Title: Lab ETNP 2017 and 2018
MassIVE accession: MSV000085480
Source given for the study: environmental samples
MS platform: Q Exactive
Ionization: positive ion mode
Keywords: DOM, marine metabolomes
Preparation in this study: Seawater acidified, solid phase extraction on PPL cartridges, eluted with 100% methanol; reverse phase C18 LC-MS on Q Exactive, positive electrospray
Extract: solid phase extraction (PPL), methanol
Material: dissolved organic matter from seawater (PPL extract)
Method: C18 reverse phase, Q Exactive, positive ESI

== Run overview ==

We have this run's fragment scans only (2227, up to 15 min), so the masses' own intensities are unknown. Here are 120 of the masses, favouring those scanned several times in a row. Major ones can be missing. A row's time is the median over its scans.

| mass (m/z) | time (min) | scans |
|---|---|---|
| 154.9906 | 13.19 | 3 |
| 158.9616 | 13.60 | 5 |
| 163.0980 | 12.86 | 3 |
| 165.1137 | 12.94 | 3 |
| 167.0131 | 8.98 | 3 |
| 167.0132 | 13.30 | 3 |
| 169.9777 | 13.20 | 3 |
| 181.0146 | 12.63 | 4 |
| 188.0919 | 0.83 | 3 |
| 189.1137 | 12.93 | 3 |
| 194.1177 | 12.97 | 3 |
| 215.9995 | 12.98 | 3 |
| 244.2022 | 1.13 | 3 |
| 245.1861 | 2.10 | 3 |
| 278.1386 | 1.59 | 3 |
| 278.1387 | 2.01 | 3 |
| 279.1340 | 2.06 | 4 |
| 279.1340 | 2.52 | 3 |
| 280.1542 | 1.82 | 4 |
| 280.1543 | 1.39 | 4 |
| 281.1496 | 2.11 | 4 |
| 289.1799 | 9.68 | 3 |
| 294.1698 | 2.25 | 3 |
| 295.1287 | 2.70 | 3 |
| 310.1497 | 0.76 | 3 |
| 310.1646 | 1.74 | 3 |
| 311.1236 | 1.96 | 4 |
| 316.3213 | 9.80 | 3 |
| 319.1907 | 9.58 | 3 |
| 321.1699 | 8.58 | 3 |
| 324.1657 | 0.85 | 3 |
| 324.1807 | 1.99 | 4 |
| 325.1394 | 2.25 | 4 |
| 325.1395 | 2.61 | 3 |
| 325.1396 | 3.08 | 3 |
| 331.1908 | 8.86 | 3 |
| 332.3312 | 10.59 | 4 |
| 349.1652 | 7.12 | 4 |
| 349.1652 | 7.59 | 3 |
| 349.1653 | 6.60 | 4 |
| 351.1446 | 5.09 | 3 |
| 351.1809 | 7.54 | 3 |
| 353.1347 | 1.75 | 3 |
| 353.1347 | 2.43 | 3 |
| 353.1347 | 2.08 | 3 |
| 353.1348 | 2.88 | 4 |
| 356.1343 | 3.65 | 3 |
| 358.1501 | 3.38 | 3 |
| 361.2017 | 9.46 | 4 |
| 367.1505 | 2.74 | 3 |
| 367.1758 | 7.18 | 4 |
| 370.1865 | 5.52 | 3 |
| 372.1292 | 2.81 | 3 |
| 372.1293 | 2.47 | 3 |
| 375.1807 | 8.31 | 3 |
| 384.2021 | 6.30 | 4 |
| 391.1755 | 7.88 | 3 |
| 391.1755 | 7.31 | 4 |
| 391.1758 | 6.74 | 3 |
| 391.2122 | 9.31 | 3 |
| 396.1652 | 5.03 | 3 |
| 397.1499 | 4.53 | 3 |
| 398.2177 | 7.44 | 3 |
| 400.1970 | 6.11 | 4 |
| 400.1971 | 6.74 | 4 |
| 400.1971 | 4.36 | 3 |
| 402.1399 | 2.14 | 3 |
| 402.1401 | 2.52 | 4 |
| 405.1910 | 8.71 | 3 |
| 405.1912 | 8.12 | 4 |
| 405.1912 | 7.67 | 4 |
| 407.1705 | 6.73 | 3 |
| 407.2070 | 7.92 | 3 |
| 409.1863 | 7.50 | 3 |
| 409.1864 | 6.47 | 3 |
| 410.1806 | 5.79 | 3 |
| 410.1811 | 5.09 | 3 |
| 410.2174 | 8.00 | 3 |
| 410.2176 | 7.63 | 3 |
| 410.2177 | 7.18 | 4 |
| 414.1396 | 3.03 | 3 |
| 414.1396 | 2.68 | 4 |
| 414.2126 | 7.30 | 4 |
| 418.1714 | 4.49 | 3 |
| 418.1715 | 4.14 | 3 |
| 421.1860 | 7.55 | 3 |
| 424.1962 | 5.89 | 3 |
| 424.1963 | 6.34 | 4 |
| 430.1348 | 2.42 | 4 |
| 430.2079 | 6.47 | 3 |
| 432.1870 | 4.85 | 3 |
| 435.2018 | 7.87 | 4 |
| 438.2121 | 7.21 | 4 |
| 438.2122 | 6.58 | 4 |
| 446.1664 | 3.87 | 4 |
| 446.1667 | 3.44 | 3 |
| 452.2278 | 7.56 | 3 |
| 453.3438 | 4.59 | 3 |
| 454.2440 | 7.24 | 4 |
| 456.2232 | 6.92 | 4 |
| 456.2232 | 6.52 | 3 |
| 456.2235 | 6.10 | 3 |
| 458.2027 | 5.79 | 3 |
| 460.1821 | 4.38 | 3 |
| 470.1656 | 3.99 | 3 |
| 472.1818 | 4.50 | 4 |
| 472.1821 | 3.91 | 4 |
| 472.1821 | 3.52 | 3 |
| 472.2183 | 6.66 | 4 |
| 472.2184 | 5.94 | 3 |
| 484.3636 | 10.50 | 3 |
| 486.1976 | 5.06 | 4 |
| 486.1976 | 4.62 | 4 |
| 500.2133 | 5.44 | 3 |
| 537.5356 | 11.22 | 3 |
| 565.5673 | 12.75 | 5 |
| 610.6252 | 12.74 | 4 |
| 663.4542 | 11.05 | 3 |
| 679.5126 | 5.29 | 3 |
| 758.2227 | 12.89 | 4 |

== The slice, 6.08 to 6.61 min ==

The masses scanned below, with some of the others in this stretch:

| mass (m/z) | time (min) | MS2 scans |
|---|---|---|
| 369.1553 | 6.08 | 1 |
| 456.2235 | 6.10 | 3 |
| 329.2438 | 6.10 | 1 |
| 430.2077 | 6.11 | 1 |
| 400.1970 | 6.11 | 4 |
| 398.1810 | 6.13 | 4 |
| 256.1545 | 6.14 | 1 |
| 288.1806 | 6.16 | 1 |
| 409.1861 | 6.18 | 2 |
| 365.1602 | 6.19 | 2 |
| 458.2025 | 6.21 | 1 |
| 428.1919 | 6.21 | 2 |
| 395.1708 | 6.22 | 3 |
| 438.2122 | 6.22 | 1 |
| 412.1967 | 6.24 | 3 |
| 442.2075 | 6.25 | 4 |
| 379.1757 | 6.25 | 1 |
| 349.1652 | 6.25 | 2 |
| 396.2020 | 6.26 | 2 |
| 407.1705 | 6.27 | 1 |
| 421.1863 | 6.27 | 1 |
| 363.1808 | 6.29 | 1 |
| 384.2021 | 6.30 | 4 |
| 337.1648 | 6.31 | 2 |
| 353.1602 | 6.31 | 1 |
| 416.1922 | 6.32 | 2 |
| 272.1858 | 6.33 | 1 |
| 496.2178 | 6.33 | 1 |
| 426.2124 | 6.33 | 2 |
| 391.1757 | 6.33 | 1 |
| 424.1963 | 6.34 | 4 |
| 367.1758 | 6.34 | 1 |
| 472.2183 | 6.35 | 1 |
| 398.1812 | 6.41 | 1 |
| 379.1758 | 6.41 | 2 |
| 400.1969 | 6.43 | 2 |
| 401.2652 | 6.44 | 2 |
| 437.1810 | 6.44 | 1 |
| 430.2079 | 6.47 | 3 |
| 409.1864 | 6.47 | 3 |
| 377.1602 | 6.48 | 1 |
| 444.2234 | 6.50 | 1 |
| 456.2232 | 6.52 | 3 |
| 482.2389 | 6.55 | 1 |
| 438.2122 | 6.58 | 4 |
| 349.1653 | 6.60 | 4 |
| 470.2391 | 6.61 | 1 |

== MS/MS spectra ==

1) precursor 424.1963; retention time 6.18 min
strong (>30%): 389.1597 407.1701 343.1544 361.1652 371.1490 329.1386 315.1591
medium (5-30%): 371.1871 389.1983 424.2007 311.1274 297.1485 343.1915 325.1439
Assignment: Ion C21H30NO8+, likely [M+NH4]+ of C21H26O8; structure open. (p = 0.95).
Peak formulas, by exact mass:
  297.1485 C19H21O3+
  311.1274 C19H19O4+
  315.1591 C19H23O4+
  325.1439 C20H21O4+
  329.1386 C19H21O5+
  343.1544 C20H23O5+
  361.1652 C20H25O6+ loss of CH5NO2
  371.1490 C21H23O6+ loss of 2 H2O + NH3
  389.1597 C21H25O7+ loss of H2O + NH3
  407.1701 C21H27O8+ loss of NH3
  424.2007 C21H30NO8+ precursor

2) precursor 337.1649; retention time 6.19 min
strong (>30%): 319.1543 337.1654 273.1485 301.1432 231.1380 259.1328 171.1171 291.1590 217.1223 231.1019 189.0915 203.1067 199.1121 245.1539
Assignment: Ion C18H25O6+, likely [M+H]+ of C18H24O6; structure open. (p = 0.93).
Peak formulas, by exact mass:
  171.1171 C13H15+
  189.0915 C12H13O2+
  199.1121 C14H15O+
  203.1067 C13H15O2+
  217.1223 C14H17O2+
  231.1019 C14H15O3+
  231.1380 C15H19O2+
  245.1539 C16H21O2+ loss of C2H4O4
  259.1328 C16H19O3+ loss of C2H6O3
  273.1485 C17H21O3+ loss of CH2O2 + H2O
  291.1590 C17H23O4+ loss of CH2O2
  301.1432 C18H21O4+ loss of 2 H2O
  319.1543 C18H23O5+ loss of H2O
  337.1654 C18H25O6+ precursor

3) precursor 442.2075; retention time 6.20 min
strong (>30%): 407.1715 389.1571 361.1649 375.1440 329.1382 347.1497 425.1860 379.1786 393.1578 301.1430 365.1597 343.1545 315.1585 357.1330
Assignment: Ion C21H32NO9+, likely [M+NH4]+ of C21H28O9; structure open. (p = 0.93).
Peak formulas, by exact mass:
  301.1430 C18H21O4+
  315.1585 C19H23O4+
  329.1382 C19H21O5+
  343.1545 C20H23O5+
  347.1497 C19H23O6+
  357.1330 C20H21O6+
  361.1649 C20H25O6+
  365.1597 C19H25O7+ loss of C2H7NO2
  375.1440 C20H23O7+
  407.1715 C21H27O8+ loss of H2O + NH3

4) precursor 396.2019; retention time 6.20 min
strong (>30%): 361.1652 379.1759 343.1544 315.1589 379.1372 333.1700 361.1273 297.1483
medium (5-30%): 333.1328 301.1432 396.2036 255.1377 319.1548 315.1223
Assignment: Ion C20H30NO7+, likely [M+NH4]+ of C20H26O7; structure open. (p = 0.97).
Peak formulas, by exact mass:
  255.1377 C17H19O2+
  297.1483 C19H21O3+
  301.1432 C18H21O4+
  315.1223 C18H19O5+
  315.1589 C19H23O4+
  319.1548 C18H23O5+ loss of C2H7NO2
  333.1328 C18H21O6+
  333.1700 C19H25O5+ loss of CH5NO2
  343.1544 C20H23O5+ loss of 2 H2O + NH3
  361.1652 C20H25O6+ loss of H2O + NH3
  379.1759 C20H27O7+ loss of NH3
  396.2036 C20H30NO7+ precursor

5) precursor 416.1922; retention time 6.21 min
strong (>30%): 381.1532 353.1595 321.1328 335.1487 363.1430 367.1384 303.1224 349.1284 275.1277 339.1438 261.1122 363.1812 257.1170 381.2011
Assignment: The ion is C19H30NO9+. (p = 1.00).
Peak formulas, by exact mass:
  257.1170 C16H17O3+
  275.1277 C16H19O4+
  303.1224 C17H19O5+
  321.1328 C17H21O6+
  335.1487 C18H23O6+
  339.1438 C17H23O7+ loss of C2H7NO2
  349.1284 C18H21O7+
  353.1595 C18H25O7+ loss of CH5NO2
  363.1430 C19H23O7+ loss of 2 H2O + NH3
  367.1384 C18H23O8+
  381.1532 C19H25O8+ loss of H2O + NH3

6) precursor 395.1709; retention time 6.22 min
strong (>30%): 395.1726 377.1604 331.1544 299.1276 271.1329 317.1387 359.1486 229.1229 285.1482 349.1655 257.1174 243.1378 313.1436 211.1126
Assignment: The ion is C20H27O8+. (p = 1.00).
Peak formulas, by exact mass:
  211.1126 C15H15O+
  229.1229 C15H17O2+
  243.1378 C16H19O2+
  257.1174 C16H17O3+
  271.1329 C17H19O3+
  285.1482 C18H21O3+
  299.1276 C18H19O4+
  313.1436 C19H21O4+
  317.1387 C18H21O5+ loss of C2H6O3
  331.1544 C19H23O5+ loss of CH2O2 + H2O
  349.1655 C19H25O6+ loss of CH2O2
  359.1486 C20H23O6+ loss of 2 H2O
  377.1604 C20H25O7+ loss of H2O
  395.1726 C20H27O8+ precursor

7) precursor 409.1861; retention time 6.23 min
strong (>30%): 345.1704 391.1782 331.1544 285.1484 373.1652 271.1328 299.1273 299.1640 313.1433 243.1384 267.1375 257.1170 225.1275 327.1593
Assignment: Ion C21H29O8+, likely [M+H]+ of C21H28O8; structure open. (p = 0.90).
Peak formulas, by exact mass:
  225.1275 C16H17O+
  243.1384 C16H19O2+
  257.1170 C16H17O3+
  267.1375 C18H19O2+
  271.1328 C17H19O3+
  285.1484 C18H21O3+
  299.1273 C18H19O4+
  299.1640 C19H23O3+
  313.1433 C19H21O4+
  327.1593 C20H23O4+
  331.1544 C19H23O5+ loss of C2H6O3
  345.1704 C20H25O5+ loss of CH2O2 + H2O
  373.1652 C21H25O6+ loss of 2 H2O

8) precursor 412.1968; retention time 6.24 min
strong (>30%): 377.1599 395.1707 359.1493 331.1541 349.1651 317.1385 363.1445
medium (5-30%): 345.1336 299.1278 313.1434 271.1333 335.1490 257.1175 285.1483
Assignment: Ion C20H30NO8+, likely [M+NH4]+ of C20H26O8; structure open. (p = 0.95).
Peak formulas, by exact mass:
  271.1333 C17H19O3+
  285.1483 C18H21O3+
  299.1278 C18H19O4+
  313.1434 C19H21O4+
  317.1385 C18H21O5+
  331.1541 C19H23O5+
  335.1490 C18H23O6+ loss of C2H7NO2
  345.1336 C19H21O6+
  349.1651 C19H25O6+ loss of CH5NO2
  359.1493 C20H23O6+ loss of 2 H2O + NH3
  363.1445 C19H23O7+
  377.1599 C20H25O7+ loss of H2O + NH3
  395.1707 C20H27O8+ loss of NH3

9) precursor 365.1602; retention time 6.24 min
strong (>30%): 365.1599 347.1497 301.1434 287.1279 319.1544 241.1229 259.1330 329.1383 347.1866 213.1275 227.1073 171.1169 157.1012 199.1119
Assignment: The ion is C19H25O7+. (p = 1.00).
Peak formulas, by exact mass:
  157.1012 C12H13+
  171.1169 C13H15+
  199.1119 C14H15O+
  213.1275 C15H17O+
  227.1073 C15H15O2+
  241.1229 C16H17O2+
  259.1330 C16H19O3+
  287.1279 C17H19O4+ loss of C2H6O3
  301.1434 C18H21O4+ loss of CH2O2 + H2O
  319.1544 C18H23O5+ loss of CH2O2
  329.1383 C19H21O5+ loss of 2 H2O
  347.1497 C19H23O6+ loss of H2O
  365.1599 C19H25O7+ precursor

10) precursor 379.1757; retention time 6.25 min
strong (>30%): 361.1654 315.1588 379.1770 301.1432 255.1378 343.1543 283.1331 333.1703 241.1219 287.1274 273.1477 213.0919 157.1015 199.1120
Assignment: The ion is C20H27O7+. (p = 1.00).
Peak formulas, by exact mass:
  157.1015 C12H13+
  199.1120 C14H15O+
  213.0919 C14H13O2+
  241.1219 C16H17O2+
  255.1378 C17H19O2+
  273.1477 C17H21O3+
  283.1331 C18H19O3+
  287.1274 C17H19O4+ loss of C3H8O3
  301.1432 C18H21O4+ loss of C2H6O3
  315.1588 C19H23O4+ loss of CH2O2 + H2O
  333.1703 C19H25O5+ loss of CH2O2
  343.1543 C20H23O5+ loss of 2 H2O
  361.1654 C20H25O6+ loss of H2O
  379.1770 C20H27O7+ precursor

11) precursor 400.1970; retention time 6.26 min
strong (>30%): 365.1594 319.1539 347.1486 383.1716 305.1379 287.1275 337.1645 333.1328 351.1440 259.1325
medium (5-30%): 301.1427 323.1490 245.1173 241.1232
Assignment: Ion C19H30NO8+, likely [M+NH4]+ of C19H26O8; structure open. (p = 0.97).
Peak formulas, by exact mass:
  241.1232 C16H17O2+
  259.1325 C16H19O3+
  287.1275 C17H19O4+
  301.1427 C18H21O4+
  305.1379 C17H21O5+
  319.1539 C18H23O5+
  323.1490 C17H23O6+ loss of C2H7NO2
  333.1328 C18H21O6+
  337.1645 C18H25O6+ loss of CH5NO2
  347.1486 C19H23O6+ loss of 2 H2O + NH3
  351.1440 C18H23O7+
  365.1594 C19H25O7+ loss of H2O + NH3
  383.1716 C19H27O8+ loss of NH3

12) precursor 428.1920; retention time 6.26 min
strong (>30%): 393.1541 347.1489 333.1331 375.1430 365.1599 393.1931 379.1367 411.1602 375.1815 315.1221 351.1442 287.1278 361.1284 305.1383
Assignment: Ion C20H30NO9+, likely [M+NH4]+ of C20H26O9; structure open. (p = 0.96).
Peak formulas, by exact mass:
  287.1278 C17H19O4+
  305.1383 C17H21O5+
  315.1221 C18H19O5+
  333.1331 C18H21O6+
  347.1489 C19H23O6+
  351.1442 C18H23O7+ loss of C2H7NO2
  361.1284 C19H21O7+
  365.1599 C19H25O7+ loss of CH5NO2
  375.1430 C20H23O7+ loss of 2 H2O + NH3
  393.1541 C20H25O8+ loss of H2O + NH3

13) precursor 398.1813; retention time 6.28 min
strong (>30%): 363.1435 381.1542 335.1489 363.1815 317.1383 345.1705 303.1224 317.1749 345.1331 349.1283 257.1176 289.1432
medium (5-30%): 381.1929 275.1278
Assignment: Ion C19H28NO8+, likely [M+NH4]+ of C19H24O8; structure open. (p = 0.99).
Peak formulas, by exact mass:
  257.1176 C16H17O3+
  275.1278 C16H19O4+
  289.1432 C17H21O4+
  303.1224 C17H19O5+
  317.1383 C18H21O5+
  335.1489 C18H23O6+ loss of CH5NO2
  345.1331 C19H21O6+ loss of 2 H2O + NH3
  349.1283 C18H21O7+
  363.1435 C19H23O7+ loss of H2O + NH3
  381.1542 C19H25O8+ loss of NH3

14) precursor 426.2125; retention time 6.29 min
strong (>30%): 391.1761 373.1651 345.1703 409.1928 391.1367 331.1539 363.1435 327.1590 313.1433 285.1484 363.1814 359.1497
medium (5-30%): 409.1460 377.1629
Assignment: Ion C21H32NO8+, likely [M+NH4]+ of C21H28O8; structure open. (p = 0.97).
Peak formulas, by exact mass:
  285.1484 C18H21O3+
  313.1433 C19H21O4+
  327.1590 C20H23O4+
  331.1539 C19H23O5+
  345.1703 C20H25O5+
  359.1497 C20H23O6+
  363.1435 C19H23O7+
  363.1814 C20H27O6+ loss of CH5NO2
  373.1651 C21H25O6+ loss of 2 H2O + NH3
  391.1761 C21H27O7+ loss of H2O + NH3

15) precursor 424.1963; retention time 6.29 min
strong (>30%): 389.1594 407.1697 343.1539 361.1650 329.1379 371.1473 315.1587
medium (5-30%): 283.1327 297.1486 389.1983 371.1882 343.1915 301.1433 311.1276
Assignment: Ion C21H30NO8+, likely [M+NH4]+ of C21H26O8; structure open. (p = 0.96).
Peak formulas, by exact mass:
  283.1327 C18H19O3+
  297.1486 C19H21O3+
  301.1433 C18H21O4+
  311.1276 C19H19O4+
  315.1587 C19H23O4+
  329.1379 C19H21O5+
  343.1539 C20H23O5+
  361.1650 C20H25O6+ loss of CH5NO2
  389.1594 C21H25O7+ loss of H2O + NH3
  407.1697 C21H27O8+ loss of NH3

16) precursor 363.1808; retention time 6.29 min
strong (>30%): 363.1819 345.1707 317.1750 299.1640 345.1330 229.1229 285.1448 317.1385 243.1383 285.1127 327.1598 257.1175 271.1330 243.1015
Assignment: The ion is C20H27O6+. (p = 1.00).
Peak formulas, by exact mass:
  229.1229 C15H17O2+
  243.1015 C15H15O3+
  243.1383 C16H19O2+
  257.1175 C16H17O3+
  271.1330 C17H19O3+ loss of C3H8O3
  285.1127 C17H17O4+
  299.1640 C19H23O3+ loss of CH2O2 + H2O
  317.1385 C18H21O5+ loss of C2H6O
  317.1750 C19H25O4+ loss of CH2O2
  327.1598 C20H23O4+ loss of 2 H2O
  345.1707 C20H25O5+ loss of H2O
  363.1819 C20H27O6+ precursor

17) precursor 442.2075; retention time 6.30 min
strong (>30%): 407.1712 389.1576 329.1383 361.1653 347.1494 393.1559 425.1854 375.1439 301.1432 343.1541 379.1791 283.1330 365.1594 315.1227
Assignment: Ion C21H32NO9+, likely [M+NH4]+ of C21H28O9; structure open. (p = 0.96).
Peak formulas, by exact mass:
  283.1330 C18H19O3+
  301.1432 C18H21O4+
  315.1227 C18H19O5+
  329.1383 C19H21O5+
  343.1541 C20H23O5+
  347.1494 C19H23O6+
  361.1653 C20H25O6+
  365.1594 C19H25O7+ loss of C2H7NO2
  375.1439 C20H23O7+
  393.1559 C20H25O8+
  407.1712 C21H27O8+ loss of H2O + NH3

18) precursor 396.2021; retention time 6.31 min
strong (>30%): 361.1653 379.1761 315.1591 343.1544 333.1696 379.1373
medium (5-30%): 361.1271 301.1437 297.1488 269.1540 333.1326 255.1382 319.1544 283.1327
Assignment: Ion C20H30NO7+, likely [M+NH4]+ of C20H26O7; structure open. (p = 0.98).
Peak formulas, by exact mass:
  255.1382 C17H19O2+
  269.1540 C18H21O2+
  283.1327 C18H19O3+
  297.1488 C19H21O3+
  301.1437 C18H21O4+
  315.1591 C19H23O4+
  319.1544 C18H23O5+ loss of C2H7NO2
  333.1326 C18H21O6+
  333.1696 C19H25O5+ loss of CH5NO2
  343.1544 C20H23O5+ loss of 2 H2O + NH3
  361.1653 C20H25O6+ loss of H2O + NH3
  379.1761 C20H27O7+ loss of NH3

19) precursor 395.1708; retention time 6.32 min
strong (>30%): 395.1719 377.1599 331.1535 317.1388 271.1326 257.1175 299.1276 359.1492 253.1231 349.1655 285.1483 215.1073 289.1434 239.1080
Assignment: The ion is C20H27O8+. (p = 1.00).
Peak formulas, by exact mass:
  215.1073 C14H15O2+
  253.1231 C17H17O2+
  257.1175 C16H17O3+
  271.1326 C17H19O3+
  285.1483 C18H21O3+
  289.1434 C17H21O4+
  299.1276 C18H19O4+
  317.1388 C18H21O5+ loss of C2H6O3
  331.1535 C19H23O5+ loss of CH2O2 + H2O
  349.1655 C19H25O6+ loss of CH2O2
  359.1492 C20H23O6+ loss of 2 H2O
  377.1599 C20H25O7+ loss of H2O
  395.1719 C20H27O8+ precursor

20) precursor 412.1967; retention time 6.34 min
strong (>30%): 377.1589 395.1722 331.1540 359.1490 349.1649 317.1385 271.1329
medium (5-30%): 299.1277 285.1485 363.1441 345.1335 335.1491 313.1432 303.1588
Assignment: Ion C20H30NO8+, likely [M+NH4]+ of C20H26O8; structure open. (p = 0.94).
Peak formulas, by exact mass:
  271.1329 C17H19O3+
  285.1485 C18H21O3+
  299.1277 C18H19O4+
  303.1588 C18H23O4+
  313.1432 C19H21O4+
  317.1385 C18H21O5+
  331.1540 C19H23O5+
  335.1491 C18H23O6+ loss of C2H7NO2
  345.1335 C19H21O6+
  349.1649 C19H25O6+ loss of CH5NO2
  359.1490 C20H23O6+ loss of 2 H2O + NH3
  363.1441 C19H23O7+
  377.1589 C20H25O7+ loss of H2O + NH3

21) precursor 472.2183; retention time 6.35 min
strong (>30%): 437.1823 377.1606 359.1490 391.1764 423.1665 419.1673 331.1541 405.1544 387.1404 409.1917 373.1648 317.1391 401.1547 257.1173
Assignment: Ion C22H34NO10+, likely [M+NH4]+ of C22H30O10; structure open. (p = 0.97).
Peak formulas, by exact mass:
  257.1173 C16H17O3+
  331.1541 C19H23O5+
  359.1490 C20H23O6+
  373.1648 C21H25O6+
  377.1606 C20H25O7+
  391.1764 C21H27O7+
  405.1544 C21H25O8+
  423.1665 C21H27O9+
  437.1823 C22H29O9+ loss of H2O + NH3

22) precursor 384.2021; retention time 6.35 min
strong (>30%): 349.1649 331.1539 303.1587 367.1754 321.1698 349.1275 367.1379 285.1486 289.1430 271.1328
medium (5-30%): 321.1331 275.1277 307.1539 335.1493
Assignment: Ion C19H30NO7+, likely [M+NH4]+ of C19H26O7; structure open. (p = 0.99).
Peak formulas, by exact mass:
  271.1328 C17H19O3+
  275.1277 C16H19O4+
  285.1486 C18H21O3+
  289.1430 C17H21O4+
  303.1587 C18H23O4+
  307.1539 C17H23O5+ loss of C2H7NO2
  321.1331 C17H21O6+
  321.1698 C18H25O5+ loss of CH5NO2
  331.1539 C19H23O5+ loss of 2 H2O + NH3
  335.1493 C18H23O6+
  349.1649 C19H25O6+ loss of H2O + NH3
  367.1754 C19H27O7+ loss of NH3

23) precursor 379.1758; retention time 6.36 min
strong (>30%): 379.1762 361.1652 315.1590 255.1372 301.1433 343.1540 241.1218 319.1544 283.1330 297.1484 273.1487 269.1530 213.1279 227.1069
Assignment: The ion is C20H27O7+. (p = 1.00).
Peak formulas, by exact mass:
  213.1279 C15H17O+
  227.1069 C15H15O2+
  241.1218 C16H17O2+
  255.1372 C17H19O2+
  269.1530 C18H21O2+
  273.1487 C17H21O3+
  283.1330 C18H19O3+
  297.1484 C19H21O3+
  301.1433 C18H21O4+ loss of C2H6O3
  315.1590 C19H23O4+ loss of CH2O2 + H2O
  319.1544 C18H23O5+ loss of C2H4O2
  343.1540 C20H23O5+ loss of 2 H2O
  361.1652 C20H25O6+ loss of H2O
  379.1762 C20H27O7+ precursor

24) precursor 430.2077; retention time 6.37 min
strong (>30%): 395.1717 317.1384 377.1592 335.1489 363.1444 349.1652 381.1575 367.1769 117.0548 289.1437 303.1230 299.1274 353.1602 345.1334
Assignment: Ion C20H32NO9+, likely [M+NH4]+ of C20H28O9; structure open. (p = 0.98).
Peak formulas, by exact mass:
  117.0548 C5H9O3+
  289.1437 C17H21O4+
  299.1274 C18H19O4+
  303.1230 C17H19O5+
  317.1384 C18H21O5+
  335.1489 C18H23O6+
  345.1334 C19H21O6+
  349.1652 C19H25O6+
  353.1602 C18H25O7+ loss of C2H7NO2
  363.1444 C19H23O7+
  377.1592 C20H25O7+ loss of 2 H2O + NH3
  395.1717 C20H27O8+ loss of H2O + NH3

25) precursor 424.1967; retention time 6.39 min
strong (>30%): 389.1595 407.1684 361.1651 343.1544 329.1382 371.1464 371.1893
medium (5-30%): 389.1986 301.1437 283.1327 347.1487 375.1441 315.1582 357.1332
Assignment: Ion C21H30NO8+, likely [M+NH4]+ of C21H26O8; structure open. (p = 0.94).
Peak formulas, by exact mass:
  283.1327 C18H19O3+
  301.1437 C18H21O4+
  315.1582 C19H23O4+
  329.1382 C19H21O5+
  343.1544 C20H23O5+
  347.1487 C19H23O6+ loss of C2H7NO2
  357.1332 C20H21O6+
  361.1651 C20H25O6+ loss of CH5NO2
  375.1441 C20H23O7+
  389.1595 C21H25O7+ loss of H2O + NH3

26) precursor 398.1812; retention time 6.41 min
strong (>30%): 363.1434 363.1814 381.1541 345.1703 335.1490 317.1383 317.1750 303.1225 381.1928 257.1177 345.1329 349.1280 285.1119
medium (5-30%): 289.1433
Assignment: Ion C19H28NO8+, likely [M+NH4]+ of C19H24O8; structure open. (p = 0.98).
Peak formulas, by exact mass:
  257.1177 C16H17O3+
  285.1119 C17H17O4+
  289.1433 C17H21O4+
  303.1225 C17H19O5+
  317.1383 C18H21O5+
  335.1490 C18H23O6+ loss of CH5NO2
  345.1329 C19H21O6+ loss of 2 H2O + NH3
  349.1280 C18H21O7+
  363.1434 C19H23O7+ loss of H2O + NH3
  381.1541 C19H25O8+ loss of NH3

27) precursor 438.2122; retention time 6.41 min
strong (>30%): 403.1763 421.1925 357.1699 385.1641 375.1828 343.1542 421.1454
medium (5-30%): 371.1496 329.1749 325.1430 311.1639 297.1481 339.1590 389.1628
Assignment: Ion C22H32NO8+, likely [M+NH4]+ of C22H28O8; structure open. (p = 0.97).
Peak formulas, by exact mass:
  297.1481 C19H21O3+
  311.1639 C20H23O3+
  325.1430 C20H21O4+
  329.1749 C20H25O4+
  339.1590 C21H23O4+
  343.1542 C20H23O5+
  357.1699 C21H25O5+
  371.1496 C21H23O6+
  385.1641 C22H25O6+ loss of 2 H2O + NH3
  403.1763 C22H27O7+ loss of H2O + NH3

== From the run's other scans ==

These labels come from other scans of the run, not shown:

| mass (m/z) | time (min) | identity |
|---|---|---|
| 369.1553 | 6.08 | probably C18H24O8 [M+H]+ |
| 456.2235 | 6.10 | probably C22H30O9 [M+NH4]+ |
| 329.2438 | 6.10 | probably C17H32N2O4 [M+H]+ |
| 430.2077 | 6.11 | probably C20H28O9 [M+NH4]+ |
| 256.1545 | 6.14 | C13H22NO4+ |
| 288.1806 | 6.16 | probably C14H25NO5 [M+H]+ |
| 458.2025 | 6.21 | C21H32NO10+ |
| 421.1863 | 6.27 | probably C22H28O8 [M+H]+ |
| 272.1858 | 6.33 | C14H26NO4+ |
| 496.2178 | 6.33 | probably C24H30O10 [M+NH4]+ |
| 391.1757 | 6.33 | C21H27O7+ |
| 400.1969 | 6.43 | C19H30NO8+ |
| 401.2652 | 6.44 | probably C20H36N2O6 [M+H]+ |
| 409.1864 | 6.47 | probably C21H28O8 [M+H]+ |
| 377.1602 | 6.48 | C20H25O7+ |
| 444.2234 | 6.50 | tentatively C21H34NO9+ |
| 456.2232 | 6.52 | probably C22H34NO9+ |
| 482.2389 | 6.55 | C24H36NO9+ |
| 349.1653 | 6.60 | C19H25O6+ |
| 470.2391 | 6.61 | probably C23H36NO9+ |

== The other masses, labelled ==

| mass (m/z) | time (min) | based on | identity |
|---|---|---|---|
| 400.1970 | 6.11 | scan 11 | probably C19H26O8 [M+NH4]+ |
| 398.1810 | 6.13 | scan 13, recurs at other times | probably C19H24O8 [M+NH4]+ (perhaps background, or a peak's tail) |
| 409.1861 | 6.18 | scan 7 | probably C21H28O8 [M+H]+ |
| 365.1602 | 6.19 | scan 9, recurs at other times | C19H25O7+ (perhaps background, or a peak's tail) |
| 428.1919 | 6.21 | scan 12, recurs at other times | probably C20H26O9 [M+NH4]+ (perhaps background, or a peak's tail) |
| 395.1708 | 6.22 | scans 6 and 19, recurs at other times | C20H27O8+ (perhaps background, or a peak's tail) |
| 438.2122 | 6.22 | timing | probably [M+NH4]+ of the molecule that gives 421.1863 (C22H28O8) |
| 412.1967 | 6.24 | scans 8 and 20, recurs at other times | probably C20H26O8 [M+NH4]+ (perhaps background, or a peak's tail) |
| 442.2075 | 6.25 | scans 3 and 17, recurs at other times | probably C21H28O9 [M+NH4]+ (perhaps background, or a peak's tail) |
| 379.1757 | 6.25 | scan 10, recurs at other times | C20H27O7+ (perhaps background, or a peak's tail) |
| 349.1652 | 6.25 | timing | probably [M+H-H2O]+ of the molecule that gives 384.2021 (C19H26O7) |
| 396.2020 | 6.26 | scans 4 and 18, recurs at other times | probably C20H26O7 [M+NH4]+ (perhaps background, or a peak's tail) |
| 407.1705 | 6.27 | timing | probably [M+H]+ of the molecule that gives 424.1963 (C21H26O8) |
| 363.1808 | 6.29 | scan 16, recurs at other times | C20H27O6+ (perhaps background, or a peak's tail) |
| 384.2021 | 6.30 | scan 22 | probably C19H26O7 [M+NH4]+ |
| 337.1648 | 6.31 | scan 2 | probably C18H24O6 [M+H]+ |
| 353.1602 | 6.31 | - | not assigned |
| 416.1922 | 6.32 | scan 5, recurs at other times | C19H30NO9+ (perhaps background, or a peak's tail) |
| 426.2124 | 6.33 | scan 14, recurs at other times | probably C21H28O8 [M+NH4]+ (perhaps background, or a peak's tail) |
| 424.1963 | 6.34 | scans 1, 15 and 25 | probably C21H26O8 [M+NH4]+ |
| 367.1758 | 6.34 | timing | probably [M+H]+ of the molecule that gives 384.2021 (C19H26O7) |
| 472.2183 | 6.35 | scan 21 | probably C22H30O10 [M+NH4]+ |
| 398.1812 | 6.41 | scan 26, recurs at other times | probably C19H24O8 [M+NH4]+ (perhaps background, or a peak's tail) |
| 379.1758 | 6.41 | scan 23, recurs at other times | C20H27O7+ (perhaps background, or a peak's tail) |
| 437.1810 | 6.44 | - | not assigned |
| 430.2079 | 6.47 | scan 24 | probably C20H28O9 [M+NH4]+ |
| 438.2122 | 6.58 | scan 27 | probably C22H28O8 [M+NH4]+ |

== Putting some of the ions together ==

- At 6.27 min, 2 masses probably come from one molecule, C22H28O8: 421.1863 [M+H]+ and 438.2122 [M+NH4]+.
- At 6.30 min, 3 masses probably come from one molecule, C19H26O7: 384.2021 [M+NH4]+, 367.1758 [M+H]+ and 349.1652 [M+H-H2O]+.
- At 6.34 min, 2 masses probably come from one molecule, C21H26O8: 424.1963 [M+NH4]+ and 407.1705 [M+H]+.